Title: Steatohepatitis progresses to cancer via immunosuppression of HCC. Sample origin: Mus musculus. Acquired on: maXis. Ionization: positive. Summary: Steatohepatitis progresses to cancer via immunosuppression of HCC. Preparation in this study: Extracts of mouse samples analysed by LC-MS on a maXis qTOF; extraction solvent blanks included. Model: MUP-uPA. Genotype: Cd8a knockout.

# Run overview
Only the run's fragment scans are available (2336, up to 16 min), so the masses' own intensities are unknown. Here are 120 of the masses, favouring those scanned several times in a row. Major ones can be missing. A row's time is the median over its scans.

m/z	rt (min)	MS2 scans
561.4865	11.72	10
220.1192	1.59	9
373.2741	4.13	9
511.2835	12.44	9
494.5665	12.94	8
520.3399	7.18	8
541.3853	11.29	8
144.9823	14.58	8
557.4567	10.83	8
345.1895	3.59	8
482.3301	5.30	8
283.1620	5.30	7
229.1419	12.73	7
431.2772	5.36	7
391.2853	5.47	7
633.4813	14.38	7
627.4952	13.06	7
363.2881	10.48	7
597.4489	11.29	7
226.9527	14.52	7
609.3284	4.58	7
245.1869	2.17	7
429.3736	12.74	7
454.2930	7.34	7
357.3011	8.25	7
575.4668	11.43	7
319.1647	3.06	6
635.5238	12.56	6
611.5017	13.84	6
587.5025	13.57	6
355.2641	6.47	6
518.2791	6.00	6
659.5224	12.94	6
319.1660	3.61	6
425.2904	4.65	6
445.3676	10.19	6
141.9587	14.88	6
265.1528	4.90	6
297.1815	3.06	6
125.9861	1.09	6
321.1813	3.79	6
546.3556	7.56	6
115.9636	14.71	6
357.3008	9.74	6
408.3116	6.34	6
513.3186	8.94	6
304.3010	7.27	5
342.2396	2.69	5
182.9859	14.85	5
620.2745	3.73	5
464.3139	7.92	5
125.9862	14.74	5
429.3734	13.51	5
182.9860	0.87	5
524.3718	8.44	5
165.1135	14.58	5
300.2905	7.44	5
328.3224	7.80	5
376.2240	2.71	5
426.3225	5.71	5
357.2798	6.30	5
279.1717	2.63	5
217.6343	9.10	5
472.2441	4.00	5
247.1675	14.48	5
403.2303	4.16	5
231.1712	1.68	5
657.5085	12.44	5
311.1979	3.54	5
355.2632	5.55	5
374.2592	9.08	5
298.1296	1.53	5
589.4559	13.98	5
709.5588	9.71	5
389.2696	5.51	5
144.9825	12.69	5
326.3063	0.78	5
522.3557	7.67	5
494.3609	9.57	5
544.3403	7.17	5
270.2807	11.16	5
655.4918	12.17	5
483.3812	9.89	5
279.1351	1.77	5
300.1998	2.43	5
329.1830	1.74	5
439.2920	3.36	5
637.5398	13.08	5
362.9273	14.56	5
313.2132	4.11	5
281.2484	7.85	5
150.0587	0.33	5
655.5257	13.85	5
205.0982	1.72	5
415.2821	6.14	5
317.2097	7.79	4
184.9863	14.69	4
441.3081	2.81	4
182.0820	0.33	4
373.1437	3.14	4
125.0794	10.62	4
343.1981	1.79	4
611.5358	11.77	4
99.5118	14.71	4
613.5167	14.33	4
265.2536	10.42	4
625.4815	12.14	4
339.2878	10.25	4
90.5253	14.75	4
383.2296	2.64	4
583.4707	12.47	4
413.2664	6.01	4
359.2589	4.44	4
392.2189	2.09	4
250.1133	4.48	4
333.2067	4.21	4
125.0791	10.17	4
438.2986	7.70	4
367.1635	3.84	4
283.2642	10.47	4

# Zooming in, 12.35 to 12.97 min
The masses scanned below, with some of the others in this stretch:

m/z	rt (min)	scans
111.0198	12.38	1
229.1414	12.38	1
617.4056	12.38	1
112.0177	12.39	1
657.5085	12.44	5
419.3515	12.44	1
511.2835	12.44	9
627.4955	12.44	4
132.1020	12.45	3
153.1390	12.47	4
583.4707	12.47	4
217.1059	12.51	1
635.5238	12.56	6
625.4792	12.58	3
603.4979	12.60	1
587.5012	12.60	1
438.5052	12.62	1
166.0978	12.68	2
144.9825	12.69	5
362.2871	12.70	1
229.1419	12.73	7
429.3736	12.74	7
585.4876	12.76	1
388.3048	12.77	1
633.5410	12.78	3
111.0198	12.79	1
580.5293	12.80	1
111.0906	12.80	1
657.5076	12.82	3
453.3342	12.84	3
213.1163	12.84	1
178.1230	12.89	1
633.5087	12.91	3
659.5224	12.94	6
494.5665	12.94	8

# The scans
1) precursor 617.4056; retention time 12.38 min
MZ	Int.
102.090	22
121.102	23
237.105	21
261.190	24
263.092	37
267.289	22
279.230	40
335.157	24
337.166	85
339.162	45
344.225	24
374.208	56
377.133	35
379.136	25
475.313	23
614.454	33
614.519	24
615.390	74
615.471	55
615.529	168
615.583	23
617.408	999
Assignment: Low-mass fragments fit 121.102 C9H13+.

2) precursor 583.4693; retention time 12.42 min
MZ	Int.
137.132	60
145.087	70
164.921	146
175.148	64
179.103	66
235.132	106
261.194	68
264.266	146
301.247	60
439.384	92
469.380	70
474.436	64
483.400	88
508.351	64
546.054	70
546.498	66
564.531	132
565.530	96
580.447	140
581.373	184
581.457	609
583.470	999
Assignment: Best ion formula, uncertain: C36H64NaO4+. This ion alone may not settle the call.

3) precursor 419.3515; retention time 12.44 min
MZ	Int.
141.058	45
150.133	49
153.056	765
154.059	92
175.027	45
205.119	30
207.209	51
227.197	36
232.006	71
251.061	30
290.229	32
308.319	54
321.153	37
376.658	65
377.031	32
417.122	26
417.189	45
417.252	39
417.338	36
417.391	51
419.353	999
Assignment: C27H47O3+; most likely C27H46O3 as [M+H]+. No structure assigned. This scan alone may not settle the call. Estimated probability 0.79.
Peaks: 419.353 = C27H47O3+ precursor; 207.209 = C15H27+; 153.056 = C8H9O3+

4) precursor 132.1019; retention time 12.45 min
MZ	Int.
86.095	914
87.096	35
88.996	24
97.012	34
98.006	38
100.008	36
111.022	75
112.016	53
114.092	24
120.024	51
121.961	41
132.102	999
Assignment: [M+H]+ of C6H13NO2; a weak lead is Leucine, CC(C)CC(N)C(=O)O or something close to it. This scan alone may not settle the call. Estimated probability 0.59.
Peaks: 132.102 = C6H14NO2+ precursor; 86.095 = C5H12N+ loss of CH2O2

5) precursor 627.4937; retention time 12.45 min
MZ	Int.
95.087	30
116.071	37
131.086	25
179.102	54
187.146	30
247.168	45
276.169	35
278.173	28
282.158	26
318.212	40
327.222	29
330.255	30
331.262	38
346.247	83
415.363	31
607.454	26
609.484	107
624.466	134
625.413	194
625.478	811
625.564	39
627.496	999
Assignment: Best ion formula, uncertain: C38H68NaO5+. This ion alone may not settle the call.

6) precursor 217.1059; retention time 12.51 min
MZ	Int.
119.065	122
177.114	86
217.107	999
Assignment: Likely inorganic or metal-containing ion. This scan alone may not settle the call. Estimated probability 0.77.

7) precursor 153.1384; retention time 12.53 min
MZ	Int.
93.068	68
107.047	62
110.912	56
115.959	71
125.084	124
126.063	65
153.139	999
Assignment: The ion is C9H17N2+. This scan alone may not settle the call.

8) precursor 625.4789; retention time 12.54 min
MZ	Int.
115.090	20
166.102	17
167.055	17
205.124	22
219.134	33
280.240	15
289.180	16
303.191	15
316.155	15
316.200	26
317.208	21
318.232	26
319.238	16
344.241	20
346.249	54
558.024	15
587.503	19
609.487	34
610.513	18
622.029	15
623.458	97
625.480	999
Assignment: Best ion formula, uncertain: C40H65O5+. This scan alone may not settle the call.

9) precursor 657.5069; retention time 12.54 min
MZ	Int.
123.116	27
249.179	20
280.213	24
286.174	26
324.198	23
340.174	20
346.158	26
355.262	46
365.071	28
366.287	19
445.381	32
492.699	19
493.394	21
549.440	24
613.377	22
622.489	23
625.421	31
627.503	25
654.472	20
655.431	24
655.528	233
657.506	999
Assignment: Best ion formula, uncertain: C39H70NaO6+. This scan alone may not settle the call.

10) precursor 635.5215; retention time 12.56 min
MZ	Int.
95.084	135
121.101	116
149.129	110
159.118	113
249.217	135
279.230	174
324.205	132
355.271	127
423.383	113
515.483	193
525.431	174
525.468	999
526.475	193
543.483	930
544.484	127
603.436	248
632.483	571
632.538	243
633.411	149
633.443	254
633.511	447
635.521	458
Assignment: The ion is C39H71O6+. This scan alone may not settle the call.

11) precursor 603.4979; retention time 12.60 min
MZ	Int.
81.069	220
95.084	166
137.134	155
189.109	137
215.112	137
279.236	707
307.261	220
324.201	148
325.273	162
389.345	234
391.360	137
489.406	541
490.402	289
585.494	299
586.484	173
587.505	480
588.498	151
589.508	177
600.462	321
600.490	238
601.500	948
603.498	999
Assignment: The ion is C38H67O5+. This scan alone may not settle the call.

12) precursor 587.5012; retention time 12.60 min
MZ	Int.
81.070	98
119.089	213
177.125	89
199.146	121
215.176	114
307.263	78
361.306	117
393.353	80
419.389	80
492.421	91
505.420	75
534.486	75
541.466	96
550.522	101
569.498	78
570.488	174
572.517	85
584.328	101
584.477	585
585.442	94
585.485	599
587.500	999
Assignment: Best ion formula, uncertain: C38H67O4+. This scan alone may not settle the call.

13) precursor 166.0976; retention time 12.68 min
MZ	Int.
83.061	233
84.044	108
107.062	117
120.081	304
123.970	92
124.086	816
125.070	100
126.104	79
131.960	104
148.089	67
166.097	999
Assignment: C8H12N3O+; most likely C8H11N3O as [M+H]+. No structure assigned. Estimated probability 0.83.
Peaks: 166.097 = C8H12N3O+ precursor; 125.070 = C6H9N2O+ loss of C2H3N; 124.086 = C6H10N3+ loss of C2H2O; 84.044 = C4H6NO+ loss of C4H6N2; 83.061 = C4H7N2+ loss of C4H5NO

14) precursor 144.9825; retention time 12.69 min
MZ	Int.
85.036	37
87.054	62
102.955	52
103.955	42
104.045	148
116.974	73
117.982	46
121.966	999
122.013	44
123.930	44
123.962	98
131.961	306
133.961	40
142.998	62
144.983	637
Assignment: Likely inorganic or metal-containing ion. Estimated probability 0.80.

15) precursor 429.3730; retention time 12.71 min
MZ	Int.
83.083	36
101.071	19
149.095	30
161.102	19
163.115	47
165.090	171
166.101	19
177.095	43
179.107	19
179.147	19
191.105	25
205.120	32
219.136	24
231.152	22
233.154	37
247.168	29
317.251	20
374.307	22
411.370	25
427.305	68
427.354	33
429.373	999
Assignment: The ion is C29H49O2+.

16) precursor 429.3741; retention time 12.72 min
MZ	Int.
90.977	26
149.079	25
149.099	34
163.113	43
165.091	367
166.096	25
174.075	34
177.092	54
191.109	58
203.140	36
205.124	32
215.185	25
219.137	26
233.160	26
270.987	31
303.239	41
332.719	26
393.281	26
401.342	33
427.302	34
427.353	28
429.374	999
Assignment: The ion is C29H49O2+. Estimated probability 0.97.
Peaks: 429.374 = C29H49O2+ precursor; 401.342 = C27H45O2+ loss of C2H4; 219.137 = C14H19O2+; 205.124 = C13H17O2+; 177.092 = C11H13O2+; 165.091 = C10H13O2+; 163.113 = C11H15O+

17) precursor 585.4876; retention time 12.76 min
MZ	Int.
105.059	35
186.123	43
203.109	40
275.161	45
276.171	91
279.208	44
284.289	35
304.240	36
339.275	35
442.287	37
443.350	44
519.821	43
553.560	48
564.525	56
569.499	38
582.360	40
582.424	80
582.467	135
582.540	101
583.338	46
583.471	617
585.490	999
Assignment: Best ion formula, uncertain: C38H65O4+. This scan alone may not settle the call.

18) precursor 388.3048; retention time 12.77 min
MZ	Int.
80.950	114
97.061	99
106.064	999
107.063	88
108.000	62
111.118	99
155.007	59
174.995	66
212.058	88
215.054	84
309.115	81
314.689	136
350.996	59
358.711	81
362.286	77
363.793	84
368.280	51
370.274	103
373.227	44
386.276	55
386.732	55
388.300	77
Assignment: Candidate ion formulas, none certain: C21H42NO5+, score 0.10. Low-mass fragments fit 111.118 C8H15+.

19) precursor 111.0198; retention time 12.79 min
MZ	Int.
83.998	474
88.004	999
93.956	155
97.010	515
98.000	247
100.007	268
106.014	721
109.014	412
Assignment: Best ion formula, uncertain: C2H8O3P+. This scan alone may not settle the call. Some main peaks are unassigned, so the spectrum may be mixed.

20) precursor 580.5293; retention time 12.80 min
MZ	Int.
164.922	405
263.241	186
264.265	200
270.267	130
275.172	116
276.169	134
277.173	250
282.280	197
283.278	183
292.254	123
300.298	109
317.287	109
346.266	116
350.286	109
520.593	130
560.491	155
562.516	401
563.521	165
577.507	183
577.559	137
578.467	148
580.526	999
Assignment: Best ion formula, uncertain: C36H70NO4+.

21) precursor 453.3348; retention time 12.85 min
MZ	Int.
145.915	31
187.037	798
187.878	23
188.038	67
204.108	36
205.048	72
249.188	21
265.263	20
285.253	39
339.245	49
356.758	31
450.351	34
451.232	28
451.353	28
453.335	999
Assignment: Best ion formula, uncertain: C30H45O3+. This scan alone may not settle the call.

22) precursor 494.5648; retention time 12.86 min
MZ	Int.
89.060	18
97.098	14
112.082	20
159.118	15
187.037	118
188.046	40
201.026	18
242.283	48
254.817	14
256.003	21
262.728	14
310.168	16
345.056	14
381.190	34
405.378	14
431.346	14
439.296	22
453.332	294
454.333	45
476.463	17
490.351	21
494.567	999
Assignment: Low-mass fragments fit 159.118 C12H15+, 89.060 C4H9O2+.

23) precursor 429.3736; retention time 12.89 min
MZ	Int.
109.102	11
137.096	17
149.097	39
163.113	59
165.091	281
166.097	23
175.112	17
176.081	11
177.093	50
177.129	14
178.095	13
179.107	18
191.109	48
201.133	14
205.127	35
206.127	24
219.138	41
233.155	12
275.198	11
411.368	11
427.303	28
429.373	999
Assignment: The ion is C29H49O2+. Estimated probability 0.99.
Peaks: 429.373 = C29H49O2+ precursor; 233.155 = C15H21O2+; 219.138 = C14H19O2+; 179.107 = C11H15O2+; 175.112 = C12H15O+; 165.091 = C10H13O2+; 163.113 = C11H15O+; 149.097 = C10H13O+; 137.096 = C9H13O+
Possible structures (probability): Cc1c(C)c2c(c(C)c1O)C=CC(C)(CCCC(C)CCCC(C)CCCC(C)C)O2 as [M+H]+ 0.12; Tocopherylquinone, CC1=C(C)C(=O)C(CCC(C)(O)CCCC(C)CCCC(C)CCCC(C)C)=C(C)C1=O as [M+H-H2O]+ 0.09; Cc1c(C)c2c(c(C)c1O)CCC(C)(CCCC(C)CCCC(C)CCCC(C)(C)O)O2 as [M+H-H2O]+ 0.04; 13-hydroxy-alpha-tocopherol, Cc1c(C)c2c(c(C)c1O)CCC(C)(CCCC(C)CCCC(C)CCCC(C)CO)O2 as [M+H-H2O]+ 0.03; not listed 0.72

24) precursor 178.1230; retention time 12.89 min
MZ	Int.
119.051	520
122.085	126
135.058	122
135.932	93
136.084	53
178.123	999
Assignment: Best ion formula, uncertain: C11H16NO+. This scan alone may not settle the call.

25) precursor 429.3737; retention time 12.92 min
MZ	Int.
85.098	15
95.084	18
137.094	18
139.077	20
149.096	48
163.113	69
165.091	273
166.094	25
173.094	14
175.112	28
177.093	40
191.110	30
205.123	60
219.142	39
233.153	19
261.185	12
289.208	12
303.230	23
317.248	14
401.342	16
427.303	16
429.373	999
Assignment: The ion is C29H49O2+. Estimated probability 0.99.
Peaks: 429.373 = C29H49O2+ precursor; 401.342 = C27H45O2+ loss of C2H4; 317.248 = C21H33O2+; 303.230 = C20H31O2+; 261.185 = C17H25O2+; 233.153 = C15H21O2+; 205.123 = C13H17O2+; 175.112 = C12H15O+; 165.091 = C10H13O2+; 163.113 = C11H15O+; 149.096 = C10H13O+; 95.084 = C7H11+
Possible structures (probability): Cc1c(C)c2c(c(C)c1O)C=CC(C)(CCCC(C)CCCC(C)CCCC(C)C)O2 as [M+H]+ 0.12; Tocopherylquinone, CC1=C(C)C(=O)C(CCC(C)(O)CCCC(C)CCCC(C)CCCC(C)C)=C(C)C1=O as [M+H-H2O]+ 0.09; Cc1c(C)c2c(c(C)c1O)CCC(C)(CCCC(C)CCCC(C)CCCC(C)(C)O)O2 as [M+H-H2O]+ 0.04; 13-hydroxy-alpha-tocopherol, Cc1c(C)c2c(c(C)c1O)CCC(C)(CCCC(C)CCCC(C)CCCC(C)CO)O2 as [M+H-H2O]+ 0.03; not listed 0.72

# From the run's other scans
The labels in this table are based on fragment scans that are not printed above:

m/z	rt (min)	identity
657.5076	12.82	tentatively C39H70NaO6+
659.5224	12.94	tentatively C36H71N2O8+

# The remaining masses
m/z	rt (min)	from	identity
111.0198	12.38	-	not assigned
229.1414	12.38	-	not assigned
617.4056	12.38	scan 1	not assigned
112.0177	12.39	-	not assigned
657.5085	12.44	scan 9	tentatively C39H70NaO6+
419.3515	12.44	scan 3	probably C27H46O3 [M+H]+
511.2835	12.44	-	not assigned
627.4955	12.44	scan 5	tentatively C38H68NaO5+
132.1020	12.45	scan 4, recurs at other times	tentatively Leucine or an isomer, C6H13NO2 [M+H]+ (perhaps background, or a peak's tail)
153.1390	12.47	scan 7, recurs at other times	probably C9H17N2+ (perhaps background, or a peak's tail)
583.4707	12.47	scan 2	tentatively C36H64NaO4+
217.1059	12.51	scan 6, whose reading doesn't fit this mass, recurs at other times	not assigned (perhaps background, or a peak's tail)
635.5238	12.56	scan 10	probably C39H71O6+
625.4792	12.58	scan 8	tentatively C40H65O5+
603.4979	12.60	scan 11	probably C38H67O5+
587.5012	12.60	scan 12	tentatively C38H67O4+
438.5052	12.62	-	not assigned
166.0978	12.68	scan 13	probably C8H11N3O [M+H]+
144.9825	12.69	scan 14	probably an inorganic or metal-containing ion
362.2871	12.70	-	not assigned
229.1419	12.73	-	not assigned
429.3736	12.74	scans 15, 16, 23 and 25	probably C29H49O2+
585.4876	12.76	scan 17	tentatively C38H65O4+
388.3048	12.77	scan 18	not assigned
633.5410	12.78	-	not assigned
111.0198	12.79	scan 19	tentatively C2H8O3P+ (the spectrum may be mixed)
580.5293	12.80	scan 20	tentatively C36H70NO4+
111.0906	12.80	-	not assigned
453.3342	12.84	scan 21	tentatively C30H45O3+
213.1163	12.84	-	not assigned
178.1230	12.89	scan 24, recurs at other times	tentatively C11H16NO+ (perhaps background, or a peak's tail)
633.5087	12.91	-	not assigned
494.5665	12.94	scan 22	not assigned